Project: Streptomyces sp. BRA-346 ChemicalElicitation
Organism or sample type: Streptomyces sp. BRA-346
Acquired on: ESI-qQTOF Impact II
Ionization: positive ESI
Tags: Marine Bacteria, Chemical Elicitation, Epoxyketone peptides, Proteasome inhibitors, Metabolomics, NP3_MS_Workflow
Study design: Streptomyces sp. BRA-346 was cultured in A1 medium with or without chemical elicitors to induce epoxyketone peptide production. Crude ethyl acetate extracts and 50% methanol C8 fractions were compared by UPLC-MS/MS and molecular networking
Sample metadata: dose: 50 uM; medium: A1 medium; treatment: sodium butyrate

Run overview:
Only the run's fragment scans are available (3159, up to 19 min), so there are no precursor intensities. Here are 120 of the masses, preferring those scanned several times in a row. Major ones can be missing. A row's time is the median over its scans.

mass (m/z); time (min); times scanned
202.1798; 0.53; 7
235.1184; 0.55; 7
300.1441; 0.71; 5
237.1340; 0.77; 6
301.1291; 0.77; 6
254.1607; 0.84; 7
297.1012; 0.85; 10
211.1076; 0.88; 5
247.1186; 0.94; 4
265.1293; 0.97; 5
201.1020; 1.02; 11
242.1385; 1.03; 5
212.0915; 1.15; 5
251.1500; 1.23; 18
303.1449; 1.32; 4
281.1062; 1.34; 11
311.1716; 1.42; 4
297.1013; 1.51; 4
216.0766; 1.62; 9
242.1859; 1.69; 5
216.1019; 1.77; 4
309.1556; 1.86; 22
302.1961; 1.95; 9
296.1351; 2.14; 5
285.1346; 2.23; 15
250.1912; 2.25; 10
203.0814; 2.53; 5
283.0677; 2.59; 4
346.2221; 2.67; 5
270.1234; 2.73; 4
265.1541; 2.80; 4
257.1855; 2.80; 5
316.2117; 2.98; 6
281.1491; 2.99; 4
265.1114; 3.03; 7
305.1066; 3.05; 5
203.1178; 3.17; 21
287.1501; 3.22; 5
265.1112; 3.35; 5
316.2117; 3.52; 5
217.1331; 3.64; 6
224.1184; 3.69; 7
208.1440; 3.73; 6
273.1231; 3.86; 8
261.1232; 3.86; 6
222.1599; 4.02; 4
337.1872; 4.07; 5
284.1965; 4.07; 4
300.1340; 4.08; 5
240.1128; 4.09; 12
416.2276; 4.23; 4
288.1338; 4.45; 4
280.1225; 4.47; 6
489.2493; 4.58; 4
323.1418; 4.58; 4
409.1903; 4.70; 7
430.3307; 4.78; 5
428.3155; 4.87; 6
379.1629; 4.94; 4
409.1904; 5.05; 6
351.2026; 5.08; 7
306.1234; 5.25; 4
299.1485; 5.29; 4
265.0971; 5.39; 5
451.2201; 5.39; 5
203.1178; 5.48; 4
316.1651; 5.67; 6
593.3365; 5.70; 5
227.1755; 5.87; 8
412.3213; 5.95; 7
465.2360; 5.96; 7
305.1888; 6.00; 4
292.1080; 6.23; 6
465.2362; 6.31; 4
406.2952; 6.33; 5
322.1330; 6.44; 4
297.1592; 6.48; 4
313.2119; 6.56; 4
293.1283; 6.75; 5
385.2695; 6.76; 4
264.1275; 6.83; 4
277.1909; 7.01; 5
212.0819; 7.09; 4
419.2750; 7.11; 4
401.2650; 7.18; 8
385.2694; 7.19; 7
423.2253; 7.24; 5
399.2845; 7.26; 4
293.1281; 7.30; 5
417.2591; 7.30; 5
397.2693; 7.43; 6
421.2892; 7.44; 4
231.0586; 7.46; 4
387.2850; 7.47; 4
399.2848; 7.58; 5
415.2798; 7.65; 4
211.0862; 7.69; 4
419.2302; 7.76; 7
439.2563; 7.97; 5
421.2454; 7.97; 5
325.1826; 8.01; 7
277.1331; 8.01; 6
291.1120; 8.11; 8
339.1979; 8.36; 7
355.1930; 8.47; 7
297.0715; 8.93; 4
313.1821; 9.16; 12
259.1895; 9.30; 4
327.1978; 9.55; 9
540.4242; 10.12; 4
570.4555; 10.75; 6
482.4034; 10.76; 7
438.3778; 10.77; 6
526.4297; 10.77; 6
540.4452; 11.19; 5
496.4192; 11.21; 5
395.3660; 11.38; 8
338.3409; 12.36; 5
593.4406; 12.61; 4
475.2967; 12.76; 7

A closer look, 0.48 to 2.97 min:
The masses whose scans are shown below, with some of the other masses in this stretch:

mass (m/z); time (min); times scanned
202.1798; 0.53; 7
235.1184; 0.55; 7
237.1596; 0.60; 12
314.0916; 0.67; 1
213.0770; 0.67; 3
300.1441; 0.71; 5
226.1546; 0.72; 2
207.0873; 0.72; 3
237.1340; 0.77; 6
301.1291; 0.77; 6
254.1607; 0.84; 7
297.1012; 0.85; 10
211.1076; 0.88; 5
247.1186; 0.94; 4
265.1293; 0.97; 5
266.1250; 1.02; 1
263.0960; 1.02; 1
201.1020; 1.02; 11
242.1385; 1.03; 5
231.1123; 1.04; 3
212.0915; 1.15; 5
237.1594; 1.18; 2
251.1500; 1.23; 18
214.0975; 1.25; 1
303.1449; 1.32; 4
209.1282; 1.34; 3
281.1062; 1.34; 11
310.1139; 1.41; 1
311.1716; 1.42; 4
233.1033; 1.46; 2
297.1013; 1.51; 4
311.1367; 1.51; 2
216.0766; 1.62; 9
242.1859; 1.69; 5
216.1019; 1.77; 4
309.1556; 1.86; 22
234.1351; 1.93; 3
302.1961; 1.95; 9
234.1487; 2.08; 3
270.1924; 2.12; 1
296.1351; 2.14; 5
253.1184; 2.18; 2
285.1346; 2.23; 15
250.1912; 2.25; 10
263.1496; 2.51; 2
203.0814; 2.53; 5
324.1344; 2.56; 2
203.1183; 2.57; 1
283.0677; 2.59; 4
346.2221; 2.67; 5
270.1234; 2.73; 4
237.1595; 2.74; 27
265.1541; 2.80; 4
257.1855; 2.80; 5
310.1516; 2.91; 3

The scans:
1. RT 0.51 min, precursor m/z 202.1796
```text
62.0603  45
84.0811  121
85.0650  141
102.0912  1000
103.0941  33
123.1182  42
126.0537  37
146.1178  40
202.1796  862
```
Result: [M+H]+, C11H23NO2, CC1(C)CC(O)CC(C)(C)N1CCO, 4-Hydroxy-1-(2-hydroxyethyl)-2,2,6,6-tetramethylpiperidine [level 2].
Fragment ions:
62.0603: C2H8NO+
84.0811: C5H10N+ tetrahydropyridinium (piperidine type)
85.0650: C5H9O+
102.0912: C5H12NO+
146.1178: C7H16NO2+ (loss of C4H8)
202.1796: C11H24NO2+ precursor

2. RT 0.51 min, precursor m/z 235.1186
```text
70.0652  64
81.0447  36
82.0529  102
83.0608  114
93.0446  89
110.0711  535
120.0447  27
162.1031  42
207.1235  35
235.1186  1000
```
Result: [M+H]+, C11H14N4O2, O=C1NC(Cc2cnc[nH]2)C(=O)N2CCCC12, Cyclo(his-pro) [level 2].
Fragment ions:
70.0652: C4H8N+
81.0447: C4H5N2+
83.0608: C4H7N2+
93.0446: C5H5N2+
110.0711: C5H8N3+
162.1031: C9H12N3+ (loss of C2H3NO2)
207.1235: C10H15N4O+ (loss of CO)
235.1186: C11H15N4O2+ precursor

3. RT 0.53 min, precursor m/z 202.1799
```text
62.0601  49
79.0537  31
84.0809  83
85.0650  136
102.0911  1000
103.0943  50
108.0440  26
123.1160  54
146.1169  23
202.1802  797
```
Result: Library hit: 4-Hydroxy-1-(2-hydroxyethyl)-2,2,6,6-tetramethylpiperidine; C11H23NO2; [M+H]+; CC1(C)CC(O)CC(C)(C)N1CCO.
Fragment ions:
84.0809: C5H10N+ tetrahydropyridinium (piperidine type)
85.0650: C5H9O+
102.0911: C5H12NO+
123.1160: C9H15+
146.1169: C7H16NO2+ (loss of C4H8)
202.1802: C11H24NO2+ precursor

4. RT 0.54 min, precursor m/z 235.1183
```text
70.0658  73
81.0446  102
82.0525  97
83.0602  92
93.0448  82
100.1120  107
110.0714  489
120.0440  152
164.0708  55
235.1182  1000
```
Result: Formula C11H14N4O2, ion [M+H]+. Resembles Cyclo(his-pro) (O=C1NC(Cc2cnc[nH]2)C(=O)N2CCCC12) but not peak for peak; possibly an isomer. Compound class: Carboxylic acids and derivatives.
Fragment ions:
70.0658: C4H8N+
81.0446: C4H5N2+
83.0602: C4H7N2+
93.0448: C5H5N2+
110.0714: C5H8N3+
235.1182: C11H15N4O2+ precursor

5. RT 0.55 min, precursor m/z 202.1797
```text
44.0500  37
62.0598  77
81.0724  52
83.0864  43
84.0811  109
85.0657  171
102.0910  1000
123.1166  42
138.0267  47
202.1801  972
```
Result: Level 2: 4-Hydroxy-1-(2-hydroxyethyl)-2,2,6,6-tetramethylpiperidine | C11H23NO2 | [M+H]+ | CC1(C)CC(O)CC(C)(C)N1CCO.
Fragment ions:
62.0598: C2H8NO+
83.0864: C6H11+
84.0811: C5H10N+ tetrahydropyridinium (piperidine type)
85.0657: C5H9O+
102.0910: C5H12NO+
123.1166: C9H15+
202.1801: C11H24NO2+ precursor

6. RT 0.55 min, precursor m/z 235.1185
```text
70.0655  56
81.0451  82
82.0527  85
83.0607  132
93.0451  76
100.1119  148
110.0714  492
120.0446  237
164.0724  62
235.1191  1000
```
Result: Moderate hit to Cyclo(his-pro), O=C1NC(Cc2cnc[nH]2)C(=O)N2CCCC12; C11H14N4O2 as [M+H]+. The formula is firmer than the structure. Belongs to Carboxylic acids and derivatives.
Fragment ions:
70.0655: C4H8N+
81.0451: C4H5N2+
83.0607: C4H7N2+
93.0451: C5H5N2+
110.0714: C5H8N3+
235.1191: C11H15N4O2+ precursor

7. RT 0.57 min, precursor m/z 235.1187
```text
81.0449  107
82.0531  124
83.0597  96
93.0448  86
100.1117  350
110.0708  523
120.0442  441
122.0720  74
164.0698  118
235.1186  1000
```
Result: Composition C11H15N4O2+; not identified further. Confidence 1.00. Class: Carboxylic acids and derivatives.
Fragment ions:
81.0449: C4H5N2+
83.0597: C4H7N2+
93.0448: C5H5N2+
110.0708: C5H8N3+
120.0442: C7H6NO+
122.0720: C6H8N3+
164.0698: C9H10NO2+ (loss of C2H5N3)
235.1186: C11H15N4O2+ precursor

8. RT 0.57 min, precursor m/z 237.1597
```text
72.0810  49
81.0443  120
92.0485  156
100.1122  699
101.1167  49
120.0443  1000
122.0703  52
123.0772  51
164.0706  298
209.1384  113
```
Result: Neutral formula C13H20N2O2 ([M+H]+); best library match Procaine, SMILES CCN(CC)CCOC(=O)c1ccc(N)cc1. (Benzenoids > Benzene and substituted derivatives).
Fragment ions:
72.0810: C4H10N+
92.0485: C6H6N+
100.1122: C6H14N+
120.0443: C7H6NO+
164.0706: C9H10NO2+ (loss of C4H11N)

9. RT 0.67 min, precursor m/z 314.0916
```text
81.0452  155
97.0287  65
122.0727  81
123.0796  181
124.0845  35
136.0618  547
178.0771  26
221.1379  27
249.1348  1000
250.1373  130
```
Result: Fragments with one fitting formula: 97.0287 C5H5O2+, 81.0452 C4H5N2+. No formula scored well. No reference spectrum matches.

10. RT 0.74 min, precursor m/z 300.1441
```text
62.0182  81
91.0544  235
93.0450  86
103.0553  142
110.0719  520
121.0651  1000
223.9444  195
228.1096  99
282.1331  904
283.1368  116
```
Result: Losses from the precursor: H2O to 282.1331. Fragments with one fitting formula: 121.0651 C8H9O+, 93.0450 C5H5N2+, 91.0544 C7H7+. No formula scored well. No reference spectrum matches.

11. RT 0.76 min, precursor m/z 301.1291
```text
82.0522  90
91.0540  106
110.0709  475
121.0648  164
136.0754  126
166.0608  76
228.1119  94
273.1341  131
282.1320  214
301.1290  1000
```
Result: Likely formula C15H16N4O3 ([M+H]+, ion C15H17N4O3+). Confidence 0.77. Class: Carboxylic acids and derivatives.
Fragment ions:
91.0540: C7H7+
110.0709: C5H8N3+
121.0648: C8H9O+
136.0754: C8H10NO+
166.0608: C7H8N3O2+
228.1119: C13H14N3O+ (loss of C2H3NO2)
273.1341: C14H17N4O2+ (loss of CO)
301.1290: C15H17N4O3+ precursor

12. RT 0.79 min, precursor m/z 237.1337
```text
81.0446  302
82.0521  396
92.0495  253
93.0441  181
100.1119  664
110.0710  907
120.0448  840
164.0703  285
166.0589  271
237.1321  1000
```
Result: Fragments with one fitting formula: 110.0710 C5H8N3+, 100.1119 C6H14N+, 93.0441 C5H5N2+, 92.0495 C6H6N+, 81.0446 C4H5N2+. Candidate ion formulas, none certain: C11H17N4O2+, score 0.34. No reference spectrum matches. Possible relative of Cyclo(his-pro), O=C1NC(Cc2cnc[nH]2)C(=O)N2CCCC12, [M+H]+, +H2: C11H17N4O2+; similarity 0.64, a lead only.

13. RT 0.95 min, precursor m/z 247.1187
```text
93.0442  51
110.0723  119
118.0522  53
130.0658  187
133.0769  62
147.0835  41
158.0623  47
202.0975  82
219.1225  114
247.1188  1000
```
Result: Tentative composition C12H15N4O2+. Confidence 0.79.
Fragment ions:
93.0442: C5H5N2+
118.0522: C7H6N2+•
130.0658: C9H8N+
133.0769: C8H9N2+
202.0975: C11H12N3O+ (loss of CH3NO)
247.1188: C12H15N4O2+ precursor

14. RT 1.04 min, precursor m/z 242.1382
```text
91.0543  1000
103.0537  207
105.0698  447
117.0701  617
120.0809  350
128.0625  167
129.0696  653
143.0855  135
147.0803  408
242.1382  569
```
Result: Likely formula C12H19NO4 ([M+H]+, ion C12H20NO4+). Confidence 1.00. Class: Benzene and substituted derivatives.
Fragment ions:
91.0543: C7H7+
103.0537: C8H7+
105.0698: C8H9+
117.0701: C9H9+
120.0809: C8H10N+
128.0625: C10H8+•
129.0696: C10H9+
143.0855: C11H11+
147.0803: C10H11O+
242.1382: C12H20NO4+ precursor

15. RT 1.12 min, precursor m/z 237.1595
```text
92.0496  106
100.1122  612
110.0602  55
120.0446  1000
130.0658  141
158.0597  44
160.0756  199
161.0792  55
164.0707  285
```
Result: [M+H]+ of C13H20N2O2, probably Procaine, CCN(CC)CCOC(=O)c1ccc(N)cc1. Confidence 0.87. Class: Benzene and substituted derivatives.
Ranked candidates for C13H20N2O2 [M+H]+:
0.87 Procaine, CCN(CC)CCOC(=O)c1ccc(N)cc1
0.04 Metabutethamine, CC(C)CNCCOC(=O)c1cccc(N)c1
0.09 something else
Fragment ions:
92.0496: C6H6N+
100.1122: C6H14N+
110.0602: C6H8NO+
120.0446: C7H6NO+
130.0658: C9H8N+
160.0756: C10H10NO+
164.0707: C9H10NO2+ (loss of C4H11N)

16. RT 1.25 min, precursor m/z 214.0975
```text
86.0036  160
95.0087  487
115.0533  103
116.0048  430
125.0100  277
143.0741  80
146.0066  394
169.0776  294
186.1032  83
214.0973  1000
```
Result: Losses from the precursor: CO to 186.1032. Fragments with one fitting formula: 115.0533 C9H7+. No formula scored well. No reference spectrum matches.

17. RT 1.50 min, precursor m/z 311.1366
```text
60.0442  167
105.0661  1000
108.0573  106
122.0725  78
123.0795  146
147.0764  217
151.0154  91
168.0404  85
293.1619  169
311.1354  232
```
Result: Losses from the precursor: C8H13NO5 to 108.0573. Fragments with one fitting formula: 147.0764 C5H11N2O3+, 60.0442 C2H6NO+. No formula scored well. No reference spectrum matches.

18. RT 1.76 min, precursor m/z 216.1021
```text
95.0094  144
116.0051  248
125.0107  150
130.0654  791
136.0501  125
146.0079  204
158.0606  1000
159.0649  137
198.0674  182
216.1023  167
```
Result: Likely formula C13H13NO2 ([M+H]+, ion C13H14NO2+). Confidence 0.89.
Fragment ions:
130.0654: C9H8N+ (loss of C4H6O2)
158.0606: C10H8NO+ (loss of C3H6O)
198.0674: C13H10O2+•
216.1023: C13H14NO2+ precursor

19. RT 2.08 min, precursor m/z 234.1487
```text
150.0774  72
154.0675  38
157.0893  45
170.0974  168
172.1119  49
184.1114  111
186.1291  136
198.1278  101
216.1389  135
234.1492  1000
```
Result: Composition C14H20NO2+; not identified further. A better scan would help confirm this.

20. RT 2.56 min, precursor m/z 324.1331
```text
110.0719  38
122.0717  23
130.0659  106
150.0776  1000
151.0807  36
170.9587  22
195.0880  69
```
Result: Fragments with one fitting formula: 130.0659 C9H8N+. No formula scored well. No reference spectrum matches.

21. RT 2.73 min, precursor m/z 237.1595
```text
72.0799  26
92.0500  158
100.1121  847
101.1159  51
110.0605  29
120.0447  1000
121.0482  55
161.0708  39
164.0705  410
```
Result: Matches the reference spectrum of Procaine. Formula C13H20N2O2, ion [M+H]+, structure CCN(CC)CCOC(=O)c1ccc(N)cc1.
Fragment ions:
72.0799: C4H10N+
92.0500: C6H6N+
100.1121: C6H14N+
120.0447: C7H6NO+
164.0705: C9H10NO2+ (loss of C4H11N)

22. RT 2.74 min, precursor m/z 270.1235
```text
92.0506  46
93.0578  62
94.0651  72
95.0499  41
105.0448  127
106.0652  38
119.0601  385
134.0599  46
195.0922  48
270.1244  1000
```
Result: Likely formula C15H15N3O2 ([M+H]+, ion C15H16N3O2+). Confidence 0.86.
Ranked candidates for C15H15N3O2 [M+H]+:
0.18 NC(=NOCC(=O)Nc1ccccc1)c1ccccc1
0.82 something else
Fragment ions:
93.0578: C6H7N+•
94.0651: C6H8N+
95.0499: C6H7O+
105.0448: C6H5N2+
106.0652: C7H8N+
119.0601: C7H7N2+
134.0599: C8H8NO+
195.0922: C13H11N2+ (loss of C2H5NO2)
270.1244: C15H16N3O2+ precursor

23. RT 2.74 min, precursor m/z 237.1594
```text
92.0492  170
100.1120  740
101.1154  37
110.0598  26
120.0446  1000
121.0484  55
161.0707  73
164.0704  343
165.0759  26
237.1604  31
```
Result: Procaine, C13H20N2O2, [M+H]+, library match (level 2). SMILES C(=O)(OCCN(CC)CC)c1ccc(N)cc1. Compound class: Benzenoids > Benzene and substituted derivatives.
Fragment ions:
92.0492: C6H6N+
100.1120: C6H14N+
120.0446: C7H6NO+
164.0704: C9H10NO2+ (loss of C4H11N)
237.1604: C13H21N2O2+ precursor

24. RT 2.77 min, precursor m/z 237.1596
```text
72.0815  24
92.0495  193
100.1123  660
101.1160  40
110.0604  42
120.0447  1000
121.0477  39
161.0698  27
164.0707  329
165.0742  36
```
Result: Neutral formula C13H20N2O2 ([M+H]+); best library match Procaine, SMILES C(=O)(OCCN(CC)CC)c1ccc(N)cc1.
Fragment ions:
72.0815: C4H10N+
92.0495: C6H6N+
100.1123: C6H14N+
120.0447: C7H6NO+
164.0707: C9H10NO2+ (loss of C4H11N)

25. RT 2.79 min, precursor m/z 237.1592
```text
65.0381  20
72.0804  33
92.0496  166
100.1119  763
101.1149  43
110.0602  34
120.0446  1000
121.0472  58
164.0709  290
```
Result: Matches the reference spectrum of Procaine. Formula C13H20N2O2, ion [M+H]+, structure CCN(CC)CCOC(=O)c1ccc(N)cc1. (Benzenoids > Benzene and substituted derivatives).
Fragment ions:
72.0804: C4H10N+
92.0496: C6H6N+
100.1119: C6H14N+
120.0446: C7H6NO+
164.0709: C9H10NO2+ (loss of C4H11N)

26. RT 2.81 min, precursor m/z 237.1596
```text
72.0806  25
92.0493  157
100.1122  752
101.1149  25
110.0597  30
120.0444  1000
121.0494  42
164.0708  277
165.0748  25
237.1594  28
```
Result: Neutral formula C13H20N2O2 ([M+H]+); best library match Procaine, SMILES CCN(CC)CCOC(=O)c1ccc(N)cc1. Belongs to Benzenoids / Benzene and substituted derivatives.
Fragment ions:
72.0806: C4H10N+
92.0493: C6H6N+
100.1122: C6H14N+
120.0444: C7H6NO+
164.0708: C9H10NO2+ (loss of C4H11N)
237.1594: C13H21N2O2+ precursor

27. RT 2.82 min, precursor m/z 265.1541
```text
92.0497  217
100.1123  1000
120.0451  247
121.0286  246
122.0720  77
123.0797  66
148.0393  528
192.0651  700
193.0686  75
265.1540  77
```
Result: Composition C14H21N2O3+; not identified further. Confidence 1.00. Class: Benzene and substituted derivatives.
Fragment ions:
92.0497: C6H6N+
100.1123: C6H14N+
120.0451: C7H6NO+
121.0286: C7H5O2+
123.0797: C8H11O+
148.0393: C8H6NO2+
192.0651: C10H10NO3+ (loss of C4H11N)
265.1540: C14H21N2O3+ precursor

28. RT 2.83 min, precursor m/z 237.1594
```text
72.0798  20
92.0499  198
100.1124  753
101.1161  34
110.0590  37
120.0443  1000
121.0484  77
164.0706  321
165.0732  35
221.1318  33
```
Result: Procaine, C13H20N2O2, [M+H]+, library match (level 2). SMILES CCN(CC)CCOC(=O)c1ccc(N)cc1. (Benzenoids / Benzene and substituted derivatives).
Fragment ions:
72.0798: C4H10N+
92.0499: C6H6N+
100.1124: C6H14N+
120.0443: C7H6NO+
164.0706: C9H10NO2+ (loss of C4H11N)

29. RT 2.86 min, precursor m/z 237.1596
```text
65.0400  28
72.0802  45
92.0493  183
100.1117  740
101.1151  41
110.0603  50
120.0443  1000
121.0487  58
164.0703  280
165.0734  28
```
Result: Level 2: Procaine | C13H20N2O2 | [M+H]+ | CCN(CC)CCOC(=O)c1ccc(N)cc1. Belongs to Benzenoids / Benzene and substituted derivatives.
Fragment ions:
72.0802: C4H10N+
92.0493: C6H6N+
100.1117: C6H14N+
120.0443: C7H6NO+
164.0703: C9H10NO2+ (loss of C4H11N)

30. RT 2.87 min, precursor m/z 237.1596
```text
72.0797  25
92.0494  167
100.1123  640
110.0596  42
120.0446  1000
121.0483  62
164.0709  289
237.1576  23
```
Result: Level 2: Procaine | C13H20N2O2 | [M+H]+ | CCN(CC)CCOC(=O)c1ccc(N)cc1. Belongs to Benzene and substituted derivatives.
Fragment ions:
92.0494: C6H6N+
100.1123: C6H14N+
120.0446: C7H6NO+
164.0709: C9H10NO2+ (loss of C4H11N)
237.1576: C13H21N2O2+ precursor

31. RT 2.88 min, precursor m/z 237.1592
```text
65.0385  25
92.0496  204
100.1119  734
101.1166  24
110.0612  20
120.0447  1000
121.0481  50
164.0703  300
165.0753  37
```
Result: [M+H]+ of Procaine (C13H20N2O2); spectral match. C(CN(CC)CC)OC(=O)c1ccc(N)cc1. Compound class: Benzene and substituted derivatives.
Fragment ions:
92.0496: C6H6N+
100.1119: C6H14N+
120.0447: C7H6NO+
164.0703: C9H10NO2+ (loss of C4H11N)

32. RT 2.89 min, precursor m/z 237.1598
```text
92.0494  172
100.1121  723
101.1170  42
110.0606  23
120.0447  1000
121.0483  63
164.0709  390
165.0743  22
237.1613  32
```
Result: [M+H]+ of Procaine (C13H20N2O2); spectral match. CCN(CC)CCOC(=O)c1ccc(N)cc1. Belongs to Benzenoids / Benzene and substituted derivatives.
Fragment ions:
92.0494: C6H6N+
100.1121: C6H14N+
120.0447: C7H6NO+
164.0709: C9H10NO2+ (loss of C4H11N)
237.1613: C13H21N2O2+ precursor

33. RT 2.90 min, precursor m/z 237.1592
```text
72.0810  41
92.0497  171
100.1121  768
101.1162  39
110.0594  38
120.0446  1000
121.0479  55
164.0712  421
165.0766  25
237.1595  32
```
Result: Putatively Procaine (C13H20N2O2, [M+H]+): CCN(CC)CCOC(=O)c1ccc(N)cc1.
Fragment ions:
72.0810: C4H10N+
92.0497: C6H6N+
100.1121: C6H14N+
120.0446: C7H6NO+
164.0712: C9H10NO2+ (loss of C4H11N)
237.1595: C13H21N2O2+ precursor

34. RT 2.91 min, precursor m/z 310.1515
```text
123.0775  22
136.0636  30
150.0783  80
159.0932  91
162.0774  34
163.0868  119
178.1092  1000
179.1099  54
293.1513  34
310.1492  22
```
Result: Likely formula C13H19N5O4 ([M+H]+, ion C13H20N5O4+). Confidence 0.78. Class: Purine nucleosides.
Ranked candidates for C13H19N5O4 [M+H]+:
0.13 CC(C)c1nc2c(N)ncnc2n1C1OC(CO)C(O)C1O (in silico)
0.06 CC(C)c1nc(N)c2ncn(C3OC(CO)C(O)C3O)c2n1
0.81 something else
Fragment ions:
163.0868: C9H11N2O+
178.1092: C8H12N5+
310.1492: C13H20N5O4+ precursor

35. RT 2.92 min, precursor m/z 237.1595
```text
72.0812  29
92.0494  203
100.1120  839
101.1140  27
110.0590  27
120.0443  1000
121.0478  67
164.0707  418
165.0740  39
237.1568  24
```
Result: Putatively Procaine (C13H20N2O2, [M+H]+): CCN(CC)CCOC(=O)c1ccc(N)cc1.
Fragment ions:
72.0812: C4H10N+
92.0494: C6H6N+
100.1120: C6H14N+
120.0443: C7H6NO+
164.0707: C9H10NO2+ (loss of C4H11N)
237.1568: C13H21N2O2+ precursor

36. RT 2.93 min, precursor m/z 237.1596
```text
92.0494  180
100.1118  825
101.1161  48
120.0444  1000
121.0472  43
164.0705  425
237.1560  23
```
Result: Putatively Procaine (C13H20N2O2, [M+H]+): CCN(CC)CCOC(=O)c1ccc(N)cc1. Class: Benzene and substituted derivatives.
Fragment ions:
92.0494: C6H6N+
100.1118: C6H14N+
120.0444: C7H6NO+
164.0705: C9H10NO2+ (loss of C4H11N)

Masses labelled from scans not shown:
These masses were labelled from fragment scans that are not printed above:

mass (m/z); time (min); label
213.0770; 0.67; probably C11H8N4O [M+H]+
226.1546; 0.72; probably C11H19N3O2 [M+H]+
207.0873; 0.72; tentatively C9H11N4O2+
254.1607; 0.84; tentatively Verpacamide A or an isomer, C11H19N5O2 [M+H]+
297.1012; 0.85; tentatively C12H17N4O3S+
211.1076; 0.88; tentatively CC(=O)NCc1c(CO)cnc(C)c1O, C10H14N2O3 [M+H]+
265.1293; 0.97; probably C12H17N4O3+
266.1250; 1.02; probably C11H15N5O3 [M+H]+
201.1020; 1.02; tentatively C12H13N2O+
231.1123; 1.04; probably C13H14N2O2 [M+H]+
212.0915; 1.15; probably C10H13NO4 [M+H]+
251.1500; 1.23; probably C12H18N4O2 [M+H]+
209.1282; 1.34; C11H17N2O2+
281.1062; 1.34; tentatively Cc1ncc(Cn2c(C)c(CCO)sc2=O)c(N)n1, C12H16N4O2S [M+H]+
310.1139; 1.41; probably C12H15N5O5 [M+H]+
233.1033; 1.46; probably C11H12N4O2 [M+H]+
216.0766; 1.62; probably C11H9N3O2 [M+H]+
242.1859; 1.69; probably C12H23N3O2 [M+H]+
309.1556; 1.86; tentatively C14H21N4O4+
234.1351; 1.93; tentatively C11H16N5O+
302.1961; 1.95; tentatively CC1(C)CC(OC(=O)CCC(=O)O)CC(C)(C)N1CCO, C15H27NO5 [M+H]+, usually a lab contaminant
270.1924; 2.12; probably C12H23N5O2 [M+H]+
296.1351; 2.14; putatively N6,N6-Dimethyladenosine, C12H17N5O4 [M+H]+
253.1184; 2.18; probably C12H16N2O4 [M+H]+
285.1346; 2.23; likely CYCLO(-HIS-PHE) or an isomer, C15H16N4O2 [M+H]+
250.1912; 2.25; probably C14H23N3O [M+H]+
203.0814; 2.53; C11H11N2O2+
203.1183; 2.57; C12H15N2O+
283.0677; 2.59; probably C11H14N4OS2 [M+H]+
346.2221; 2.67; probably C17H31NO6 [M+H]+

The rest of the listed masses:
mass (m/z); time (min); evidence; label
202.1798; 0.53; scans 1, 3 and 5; putatively 4-Hydroxy-1-(2-hydroxyethyl)-2,2,6,6-tetramethylpiperidine, C11H23NO2 [M+H]+, usually a lab contaminant
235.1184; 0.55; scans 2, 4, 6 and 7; putatively Cyclo(his-pro), C11H14N4O2 [M+H]+
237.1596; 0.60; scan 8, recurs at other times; putatively Procaine, C13H20N2O2 [M+H]+ (perhaps background, or a peak's tail)
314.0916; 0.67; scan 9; unassigned
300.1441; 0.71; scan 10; unassigned
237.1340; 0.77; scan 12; unassigned
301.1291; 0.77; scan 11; probably C15H16N4O3 [M+H]+
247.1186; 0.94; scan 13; tentatively C12H15N4O2+
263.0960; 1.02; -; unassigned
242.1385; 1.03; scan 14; probably C12H19NO4 [M+H]+
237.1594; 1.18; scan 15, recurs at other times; likely Procaine, C13H20N2O2 [M+H]+ (perhaps background, or a peak's tail)
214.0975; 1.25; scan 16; unassigned
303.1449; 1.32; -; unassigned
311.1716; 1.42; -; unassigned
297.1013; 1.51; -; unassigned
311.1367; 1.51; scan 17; unassigned
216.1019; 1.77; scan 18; probably C13H13NO2 [M+H]+
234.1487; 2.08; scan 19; probably C14H20NO2+
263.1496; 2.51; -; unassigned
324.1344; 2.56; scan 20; unassigned
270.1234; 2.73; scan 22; probably C15H15N3O2 [M+H]+
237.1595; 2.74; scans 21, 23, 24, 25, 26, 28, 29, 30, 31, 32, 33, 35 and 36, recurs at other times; putatively Procaine, C13H20N2O2 [M+H]+ (perhaps background, or a peak's tail)
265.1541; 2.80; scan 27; C14H21N2O3+
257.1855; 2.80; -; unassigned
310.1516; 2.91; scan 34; probably C13H19N5O4 [M+H]+